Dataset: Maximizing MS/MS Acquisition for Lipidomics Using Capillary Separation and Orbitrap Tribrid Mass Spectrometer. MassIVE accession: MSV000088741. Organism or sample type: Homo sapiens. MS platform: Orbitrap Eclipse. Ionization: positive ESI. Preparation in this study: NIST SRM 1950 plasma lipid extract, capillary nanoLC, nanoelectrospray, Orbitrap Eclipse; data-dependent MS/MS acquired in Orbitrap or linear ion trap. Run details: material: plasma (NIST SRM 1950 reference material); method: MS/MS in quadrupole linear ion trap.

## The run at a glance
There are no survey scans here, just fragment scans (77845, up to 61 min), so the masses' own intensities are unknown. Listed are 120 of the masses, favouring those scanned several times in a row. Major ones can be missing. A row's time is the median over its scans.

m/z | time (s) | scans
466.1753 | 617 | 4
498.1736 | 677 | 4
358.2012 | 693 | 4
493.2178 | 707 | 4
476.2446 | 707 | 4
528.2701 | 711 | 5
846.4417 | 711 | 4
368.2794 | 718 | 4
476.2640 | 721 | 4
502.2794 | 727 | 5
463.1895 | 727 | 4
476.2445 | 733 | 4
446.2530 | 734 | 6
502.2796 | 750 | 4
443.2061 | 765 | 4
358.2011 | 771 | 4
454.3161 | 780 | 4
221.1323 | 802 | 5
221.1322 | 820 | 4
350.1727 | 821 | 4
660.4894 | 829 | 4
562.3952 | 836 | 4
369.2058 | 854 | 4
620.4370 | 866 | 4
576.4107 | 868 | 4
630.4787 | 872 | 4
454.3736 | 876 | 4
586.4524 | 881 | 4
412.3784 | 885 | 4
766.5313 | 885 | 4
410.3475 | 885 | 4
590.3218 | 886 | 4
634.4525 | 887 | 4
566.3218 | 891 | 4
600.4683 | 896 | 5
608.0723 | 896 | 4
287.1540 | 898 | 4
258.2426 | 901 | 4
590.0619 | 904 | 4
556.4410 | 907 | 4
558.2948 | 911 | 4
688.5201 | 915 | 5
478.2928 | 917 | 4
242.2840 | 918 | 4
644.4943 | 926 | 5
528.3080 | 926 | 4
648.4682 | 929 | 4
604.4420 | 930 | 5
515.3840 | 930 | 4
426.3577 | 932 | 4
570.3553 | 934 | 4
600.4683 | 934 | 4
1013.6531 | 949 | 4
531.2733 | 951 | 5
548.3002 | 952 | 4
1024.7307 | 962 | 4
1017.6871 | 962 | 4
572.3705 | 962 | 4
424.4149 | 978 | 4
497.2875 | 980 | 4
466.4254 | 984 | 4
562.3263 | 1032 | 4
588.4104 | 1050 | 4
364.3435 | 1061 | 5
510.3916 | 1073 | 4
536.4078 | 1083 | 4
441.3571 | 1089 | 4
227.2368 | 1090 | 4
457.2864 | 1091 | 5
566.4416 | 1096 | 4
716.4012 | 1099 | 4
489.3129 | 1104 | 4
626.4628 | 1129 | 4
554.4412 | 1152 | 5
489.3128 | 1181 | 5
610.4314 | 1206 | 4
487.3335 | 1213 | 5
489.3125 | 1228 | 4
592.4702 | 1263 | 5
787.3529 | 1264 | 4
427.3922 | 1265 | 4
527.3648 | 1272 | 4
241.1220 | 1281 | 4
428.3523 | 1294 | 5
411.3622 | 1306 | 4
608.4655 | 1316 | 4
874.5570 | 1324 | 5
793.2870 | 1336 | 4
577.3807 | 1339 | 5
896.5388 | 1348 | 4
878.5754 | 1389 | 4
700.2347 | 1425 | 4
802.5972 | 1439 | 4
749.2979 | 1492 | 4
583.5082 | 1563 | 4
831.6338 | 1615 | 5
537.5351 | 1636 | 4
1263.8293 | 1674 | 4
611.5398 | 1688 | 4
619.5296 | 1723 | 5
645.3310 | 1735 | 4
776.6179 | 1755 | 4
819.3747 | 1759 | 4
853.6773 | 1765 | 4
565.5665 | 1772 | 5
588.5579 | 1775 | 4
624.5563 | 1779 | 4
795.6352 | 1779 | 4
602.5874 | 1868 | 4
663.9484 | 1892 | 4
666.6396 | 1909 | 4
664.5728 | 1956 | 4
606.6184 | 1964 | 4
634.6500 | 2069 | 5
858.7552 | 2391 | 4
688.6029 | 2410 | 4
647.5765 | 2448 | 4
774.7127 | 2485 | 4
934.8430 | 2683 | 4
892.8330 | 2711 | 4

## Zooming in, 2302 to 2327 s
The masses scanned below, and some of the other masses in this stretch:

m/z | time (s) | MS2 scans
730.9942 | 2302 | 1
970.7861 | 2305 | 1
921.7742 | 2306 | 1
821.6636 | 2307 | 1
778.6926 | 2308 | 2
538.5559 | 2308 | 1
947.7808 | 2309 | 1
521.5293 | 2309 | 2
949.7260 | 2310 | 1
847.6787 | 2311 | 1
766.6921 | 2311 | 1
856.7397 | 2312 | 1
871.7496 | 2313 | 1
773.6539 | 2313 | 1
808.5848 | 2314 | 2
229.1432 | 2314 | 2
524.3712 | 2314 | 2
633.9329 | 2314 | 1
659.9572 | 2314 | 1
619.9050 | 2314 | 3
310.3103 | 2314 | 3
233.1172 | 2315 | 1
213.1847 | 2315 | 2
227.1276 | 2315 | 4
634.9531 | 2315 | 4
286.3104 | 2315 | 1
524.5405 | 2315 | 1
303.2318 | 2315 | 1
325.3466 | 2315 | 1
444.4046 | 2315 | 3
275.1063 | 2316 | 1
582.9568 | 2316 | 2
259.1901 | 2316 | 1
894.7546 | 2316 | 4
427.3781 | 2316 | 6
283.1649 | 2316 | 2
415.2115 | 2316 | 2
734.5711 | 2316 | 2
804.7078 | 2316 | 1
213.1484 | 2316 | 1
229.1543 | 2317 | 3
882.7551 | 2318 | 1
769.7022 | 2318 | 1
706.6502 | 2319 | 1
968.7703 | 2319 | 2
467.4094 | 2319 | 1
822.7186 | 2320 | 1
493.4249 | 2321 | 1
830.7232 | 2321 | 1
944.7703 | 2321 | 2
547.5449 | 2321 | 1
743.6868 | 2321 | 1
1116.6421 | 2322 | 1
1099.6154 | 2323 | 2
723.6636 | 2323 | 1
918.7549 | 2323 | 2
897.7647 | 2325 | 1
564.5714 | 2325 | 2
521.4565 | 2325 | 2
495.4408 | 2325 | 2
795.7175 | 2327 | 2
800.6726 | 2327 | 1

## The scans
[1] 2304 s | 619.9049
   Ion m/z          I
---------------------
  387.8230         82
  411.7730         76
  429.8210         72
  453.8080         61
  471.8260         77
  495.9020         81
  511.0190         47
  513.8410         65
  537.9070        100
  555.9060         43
Likely inorganic or metal-containing ion. Confidence 0.65.

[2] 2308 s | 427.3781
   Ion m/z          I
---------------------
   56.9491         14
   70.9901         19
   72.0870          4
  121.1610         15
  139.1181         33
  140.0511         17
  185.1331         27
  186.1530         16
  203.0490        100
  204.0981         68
Ion formula C26H51O4+; adduct and structure open. A better scan would help confirm this. Much of the strong signal is not assigned to this ion.

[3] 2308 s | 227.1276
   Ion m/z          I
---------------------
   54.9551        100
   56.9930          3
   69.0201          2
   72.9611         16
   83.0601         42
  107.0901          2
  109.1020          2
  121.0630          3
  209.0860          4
Ion formula C12H19O4+; adduct and structure open. A better scan would help confirm this. Much of the strong signal is not assigned to this ion.

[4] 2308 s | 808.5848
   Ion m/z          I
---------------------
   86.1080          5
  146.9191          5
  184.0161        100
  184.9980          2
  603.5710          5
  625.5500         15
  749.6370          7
Ion formula probably C46H83NO8P+. Confidence 0.69.
Assigned peaks:
184.0161: C7H7NO3P+
603.5710: C40H75O3+

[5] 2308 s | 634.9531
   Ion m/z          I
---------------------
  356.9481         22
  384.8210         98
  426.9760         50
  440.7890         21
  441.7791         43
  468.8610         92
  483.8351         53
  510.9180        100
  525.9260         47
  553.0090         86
Likely inorganic or metal-containing ion. Confidence 0.65.

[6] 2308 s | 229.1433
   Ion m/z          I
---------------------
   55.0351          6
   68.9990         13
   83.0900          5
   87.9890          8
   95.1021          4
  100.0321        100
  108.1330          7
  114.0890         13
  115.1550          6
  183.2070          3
Ion formula probably C12H21O4+. This ion alone may not settle the call.

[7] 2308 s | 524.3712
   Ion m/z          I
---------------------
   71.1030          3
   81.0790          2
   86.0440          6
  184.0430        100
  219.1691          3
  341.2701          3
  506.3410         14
Ion formula C26H55NO7P+; adduct and structure open. Confidence 0.91.

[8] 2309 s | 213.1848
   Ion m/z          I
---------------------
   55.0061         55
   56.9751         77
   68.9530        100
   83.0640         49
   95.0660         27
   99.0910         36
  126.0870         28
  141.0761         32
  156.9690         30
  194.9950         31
Ion formula probably C13H25O2+. Much of the strong signal is not assigned to this ion.

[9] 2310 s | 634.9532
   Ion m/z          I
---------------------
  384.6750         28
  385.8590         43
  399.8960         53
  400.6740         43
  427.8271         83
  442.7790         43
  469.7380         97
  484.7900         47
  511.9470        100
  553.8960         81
Likely inorganic or metal-containing ion. Confidence 0.65.

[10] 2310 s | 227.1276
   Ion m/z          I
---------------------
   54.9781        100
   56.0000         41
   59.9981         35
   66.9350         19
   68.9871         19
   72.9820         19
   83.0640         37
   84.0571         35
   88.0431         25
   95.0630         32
Ion formula C12H19O4+; adduct and structure open. A better scan would help confirm this. Much of the strong signal is not assigned to this ion.

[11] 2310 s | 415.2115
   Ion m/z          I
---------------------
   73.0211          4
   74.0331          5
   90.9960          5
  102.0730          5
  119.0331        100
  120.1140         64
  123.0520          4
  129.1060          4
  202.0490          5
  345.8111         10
Ion formula probably C24H31O6+. Confidence 0.66.
Assigned peaks:
119.0331: C4H7O4+

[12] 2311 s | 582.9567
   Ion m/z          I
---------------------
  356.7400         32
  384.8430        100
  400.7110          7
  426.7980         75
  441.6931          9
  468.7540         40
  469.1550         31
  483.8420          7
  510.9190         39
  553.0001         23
Likely inorganic or metal-containing ion. Confidence 0.65.

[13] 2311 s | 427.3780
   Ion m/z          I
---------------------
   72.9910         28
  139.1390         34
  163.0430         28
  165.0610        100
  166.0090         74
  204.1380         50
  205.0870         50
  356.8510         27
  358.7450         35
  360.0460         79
Ion formula probably C26H51O4+. A better scan would help confirm this. Much of the strong signal is not assigned to this ion.

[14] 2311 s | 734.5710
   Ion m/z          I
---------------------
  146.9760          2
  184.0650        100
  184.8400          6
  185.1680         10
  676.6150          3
Ion formula probably C40H81NO8P+. Confidence 0.66.

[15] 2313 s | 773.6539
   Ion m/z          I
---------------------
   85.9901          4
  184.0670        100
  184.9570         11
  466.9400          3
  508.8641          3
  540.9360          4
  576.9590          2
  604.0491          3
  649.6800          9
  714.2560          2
Ion formula probably C44H90N2O6P+. Much of the strong signal is not assigned to this ion.

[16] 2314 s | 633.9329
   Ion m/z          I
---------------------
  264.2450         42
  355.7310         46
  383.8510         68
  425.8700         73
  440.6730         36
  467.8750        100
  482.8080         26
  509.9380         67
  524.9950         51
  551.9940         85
Likely inorganic or metal-containing ion. Confidence 0.65.

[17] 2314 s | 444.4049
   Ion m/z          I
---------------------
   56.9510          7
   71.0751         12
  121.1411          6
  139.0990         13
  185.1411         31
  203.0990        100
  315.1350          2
Ion formula probably C26H54NO4+. A better scan would help confirm this. Much of the strong signal is not assigned to this ion.

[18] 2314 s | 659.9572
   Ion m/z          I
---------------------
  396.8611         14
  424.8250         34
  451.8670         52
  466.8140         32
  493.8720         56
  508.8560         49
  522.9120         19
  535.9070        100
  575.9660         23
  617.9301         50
Likely inorganic or metal-containing ion. Confidence 0.65.

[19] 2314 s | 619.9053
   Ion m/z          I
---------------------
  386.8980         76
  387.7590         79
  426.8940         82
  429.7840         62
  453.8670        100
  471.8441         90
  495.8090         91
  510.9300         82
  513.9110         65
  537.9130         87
Likely inorganic or metal-containing ion. Confidence 0.65.

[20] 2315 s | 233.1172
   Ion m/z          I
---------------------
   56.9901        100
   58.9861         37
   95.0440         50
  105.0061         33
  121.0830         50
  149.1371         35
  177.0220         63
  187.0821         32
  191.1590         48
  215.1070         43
Precursor loses H2O to 215.1070. No confident formula. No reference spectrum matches.

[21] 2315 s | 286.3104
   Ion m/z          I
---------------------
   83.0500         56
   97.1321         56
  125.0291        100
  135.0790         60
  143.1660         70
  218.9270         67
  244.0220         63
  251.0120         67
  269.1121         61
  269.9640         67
Ion formula probably C18H40NO+. Much of the strong signal is not assigned to this ion.

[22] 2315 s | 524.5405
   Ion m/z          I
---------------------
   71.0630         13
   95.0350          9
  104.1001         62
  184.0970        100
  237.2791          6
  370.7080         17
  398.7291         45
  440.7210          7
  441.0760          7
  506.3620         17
No confident formula. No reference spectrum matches.

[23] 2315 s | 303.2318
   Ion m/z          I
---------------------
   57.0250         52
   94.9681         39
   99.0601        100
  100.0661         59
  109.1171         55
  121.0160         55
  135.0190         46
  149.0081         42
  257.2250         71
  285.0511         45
Ion formula probably C20H31O2+. Much of the strong signal is not assigned to this ion.

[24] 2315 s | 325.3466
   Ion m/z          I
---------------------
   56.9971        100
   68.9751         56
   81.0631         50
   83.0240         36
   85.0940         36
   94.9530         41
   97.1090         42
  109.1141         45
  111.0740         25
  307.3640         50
No confident formula. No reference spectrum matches.

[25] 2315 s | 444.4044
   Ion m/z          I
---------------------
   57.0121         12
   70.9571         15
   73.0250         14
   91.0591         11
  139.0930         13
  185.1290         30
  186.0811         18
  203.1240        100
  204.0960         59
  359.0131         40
Ion formula probably C26H54NO4+. Much of the strong signal is not assigned to this ion.

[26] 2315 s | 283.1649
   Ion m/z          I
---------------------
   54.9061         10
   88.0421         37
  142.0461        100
Ion formula probably C14H23N2O4+. A better scan would help confirm this. Much of the strong signal is not assigned to this ion.

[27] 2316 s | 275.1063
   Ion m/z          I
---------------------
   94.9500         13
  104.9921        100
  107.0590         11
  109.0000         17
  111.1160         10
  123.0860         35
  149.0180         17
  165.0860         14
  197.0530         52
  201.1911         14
No confident formula. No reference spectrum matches.

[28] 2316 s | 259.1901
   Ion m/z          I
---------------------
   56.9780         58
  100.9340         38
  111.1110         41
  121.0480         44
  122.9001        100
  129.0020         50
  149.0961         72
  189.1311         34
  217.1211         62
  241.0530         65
No confident formula. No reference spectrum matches.

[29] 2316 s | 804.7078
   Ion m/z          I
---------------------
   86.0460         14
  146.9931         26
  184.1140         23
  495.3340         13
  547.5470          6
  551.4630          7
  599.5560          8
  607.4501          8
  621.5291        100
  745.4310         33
Ion formula probably C50H94NO6+.

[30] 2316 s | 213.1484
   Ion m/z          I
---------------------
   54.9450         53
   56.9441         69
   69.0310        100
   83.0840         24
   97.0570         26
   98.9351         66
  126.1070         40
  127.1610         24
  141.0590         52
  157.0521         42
No confident formula. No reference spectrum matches.

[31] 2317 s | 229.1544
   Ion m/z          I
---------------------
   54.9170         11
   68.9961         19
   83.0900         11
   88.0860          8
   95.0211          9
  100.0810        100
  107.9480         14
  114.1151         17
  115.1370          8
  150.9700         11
Ion formula probably C11H21N2O3+. A better scan would help confirm this. Much of the strong signal is not assigned to this ion.

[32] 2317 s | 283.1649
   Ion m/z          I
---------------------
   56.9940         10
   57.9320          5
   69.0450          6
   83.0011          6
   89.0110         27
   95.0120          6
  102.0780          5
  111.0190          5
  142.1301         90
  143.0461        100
Ion formula probably C14H23N2O4+. A better scan would help confirm this.

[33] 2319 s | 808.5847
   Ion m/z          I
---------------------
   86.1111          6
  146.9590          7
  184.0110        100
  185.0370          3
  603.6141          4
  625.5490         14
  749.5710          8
Ion formula probably C46H83NO8P+. A better scan would help confirm this. Much of the strong signal is not assigned to this ion.

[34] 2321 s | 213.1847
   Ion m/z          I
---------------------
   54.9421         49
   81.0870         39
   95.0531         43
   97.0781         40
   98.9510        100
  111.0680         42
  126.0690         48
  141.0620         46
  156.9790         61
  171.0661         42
No confident formula. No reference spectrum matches.

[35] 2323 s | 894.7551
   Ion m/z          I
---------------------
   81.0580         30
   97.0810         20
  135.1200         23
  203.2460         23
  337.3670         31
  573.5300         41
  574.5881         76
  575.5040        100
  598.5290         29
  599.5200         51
Ion formula C57H100NO6+; adduct and structure open.

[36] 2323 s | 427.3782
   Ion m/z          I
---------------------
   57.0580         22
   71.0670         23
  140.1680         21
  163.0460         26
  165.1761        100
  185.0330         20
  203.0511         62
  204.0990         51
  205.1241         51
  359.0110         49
Ion formula C26H51O4+; adduct and structure open. A better scan would help confirm this. Much of the strong signal is not assigned to this ion.

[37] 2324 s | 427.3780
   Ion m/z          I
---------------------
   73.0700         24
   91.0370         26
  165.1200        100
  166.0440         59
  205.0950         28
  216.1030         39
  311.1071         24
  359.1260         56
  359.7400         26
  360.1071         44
Ion formula C26H51O4+; adduct and structure open. A better scan would help confirm this. Much of the strong signal is not assigned to this ion.

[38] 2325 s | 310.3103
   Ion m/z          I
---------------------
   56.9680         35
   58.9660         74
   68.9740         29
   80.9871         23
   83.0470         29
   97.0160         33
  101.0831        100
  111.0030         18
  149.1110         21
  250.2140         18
Ion formula probably C20H40NO+. Much of the strong signal is not assigned to this ion.

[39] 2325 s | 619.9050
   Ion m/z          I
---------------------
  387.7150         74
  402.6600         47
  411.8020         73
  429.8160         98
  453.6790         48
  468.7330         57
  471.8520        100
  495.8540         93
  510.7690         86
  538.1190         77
Likely inorganic or metal-containing ion. Confidence 0.65.

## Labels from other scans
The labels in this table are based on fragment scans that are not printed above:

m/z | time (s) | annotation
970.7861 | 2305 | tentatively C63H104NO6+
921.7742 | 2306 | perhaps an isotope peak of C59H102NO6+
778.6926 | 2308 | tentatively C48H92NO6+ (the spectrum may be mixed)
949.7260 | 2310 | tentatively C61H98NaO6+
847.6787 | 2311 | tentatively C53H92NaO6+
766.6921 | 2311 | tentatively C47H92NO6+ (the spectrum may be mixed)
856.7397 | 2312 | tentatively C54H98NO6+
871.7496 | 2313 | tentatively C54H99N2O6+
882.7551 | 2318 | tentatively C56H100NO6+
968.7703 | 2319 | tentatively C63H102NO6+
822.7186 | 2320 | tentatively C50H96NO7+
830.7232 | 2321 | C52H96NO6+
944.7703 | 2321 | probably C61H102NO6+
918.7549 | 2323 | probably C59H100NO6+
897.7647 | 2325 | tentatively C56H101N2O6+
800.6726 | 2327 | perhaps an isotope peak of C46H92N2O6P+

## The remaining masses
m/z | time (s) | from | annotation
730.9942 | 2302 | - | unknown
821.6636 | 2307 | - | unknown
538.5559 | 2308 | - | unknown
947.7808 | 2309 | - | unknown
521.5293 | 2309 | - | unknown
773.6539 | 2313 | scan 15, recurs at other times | tentatively C44H90N2O6P+ (the spectrum may be mixed) (perhaps background, or a peak's tail)
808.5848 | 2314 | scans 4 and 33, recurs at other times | tentatively C46H83NO8P+ (perhaps background, or a peak's tail)
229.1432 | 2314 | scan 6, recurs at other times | tentatively C12H21O4+ (perhaps background, or a peak's tail)
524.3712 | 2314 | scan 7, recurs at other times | C26H55NO7P+ (perhaps background, or a peak's tail)
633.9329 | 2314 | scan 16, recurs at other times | probably an inorganic or metal-containing ion (perhaps background, or a peak's tail)
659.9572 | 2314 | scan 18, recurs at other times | probably an inorganic or metal-containing ion (perhaps background, or a peak's tail)
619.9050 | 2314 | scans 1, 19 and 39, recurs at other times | probably an inorganic or metal-containing ion (perhaps background, or a peak's tail)
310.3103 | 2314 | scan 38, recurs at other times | tentatively C20H40NO+ (the spectrum may be mixed) (perhaps background, or a peak's tail)
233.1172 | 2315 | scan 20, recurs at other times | unknown (perhaps background, or a peak's tail)
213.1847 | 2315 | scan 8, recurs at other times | tentatively C13H25O2+ (the spectrum may be mixed) (perhaps background, or a peak's tail)
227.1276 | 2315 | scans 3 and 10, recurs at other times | probably C12H19O4+ (the spectrum may be mixed) (perhaps background, or a peak's tail)
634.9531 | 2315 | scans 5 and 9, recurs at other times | probably an inorganic or metal-containing ion (perhaps background, or a peak's tail)
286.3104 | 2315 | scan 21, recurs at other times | tentatively C18H40NO+ (the spectrum may be mixed) (perhaps background, or a peak's tail)
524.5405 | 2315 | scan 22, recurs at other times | unknown (perhaps background, or a peak's tail)
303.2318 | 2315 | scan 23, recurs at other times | tentatively C20H31O2+ (the spectrum may be mixed) (perhaps background, or a peak's tail)
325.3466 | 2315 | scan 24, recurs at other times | unknown (perhaps background, or a peak's tail)
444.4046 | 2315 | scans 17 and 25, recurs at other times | tentatively C26H54NO4+ (the spectrum may be mixed) (perhaps background, or a peak's tail)
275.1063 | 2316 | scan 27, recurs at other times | unknown (perhaps background, or a peak's tail)
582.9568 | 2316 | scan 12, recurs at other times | probably an inorganic or metal-containing ion (perhaps background, or a peak's tail)
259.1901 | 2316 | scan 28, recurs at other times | unknown (perhaps background, or a peak's tail)
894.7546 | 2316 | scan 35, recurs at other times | probably C57H100NO6+ (perhaps background, or a peak's tail)
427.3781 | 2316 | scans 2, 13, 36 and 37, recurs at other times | probably C26H51O4+ (the spectrum may be mixed) (perhaps background, or a peak's tail)
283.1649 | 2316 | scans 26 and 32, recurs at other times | tentatively C14H23N2O4+ (the spectrum may be mixed) (perhaps background, or a peak's tail)
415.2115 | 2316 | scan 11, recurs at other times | tentatively C24H31O6+ (perhaps background, or a peak's tail)
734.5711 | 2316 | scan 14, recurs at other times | tentatively C40H81NO8P+ (perhaps background, or a peak's tail)
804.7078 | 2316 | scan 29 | tentatively C50H94NO6+
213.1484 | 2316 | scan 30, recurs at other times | unknown (perhaps background, or a peak's tail)
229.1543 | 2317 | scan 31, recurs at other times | tentatively C11H21N2O3+ (the spectrum may be mixed) (perhaps background, or a peak's tail)
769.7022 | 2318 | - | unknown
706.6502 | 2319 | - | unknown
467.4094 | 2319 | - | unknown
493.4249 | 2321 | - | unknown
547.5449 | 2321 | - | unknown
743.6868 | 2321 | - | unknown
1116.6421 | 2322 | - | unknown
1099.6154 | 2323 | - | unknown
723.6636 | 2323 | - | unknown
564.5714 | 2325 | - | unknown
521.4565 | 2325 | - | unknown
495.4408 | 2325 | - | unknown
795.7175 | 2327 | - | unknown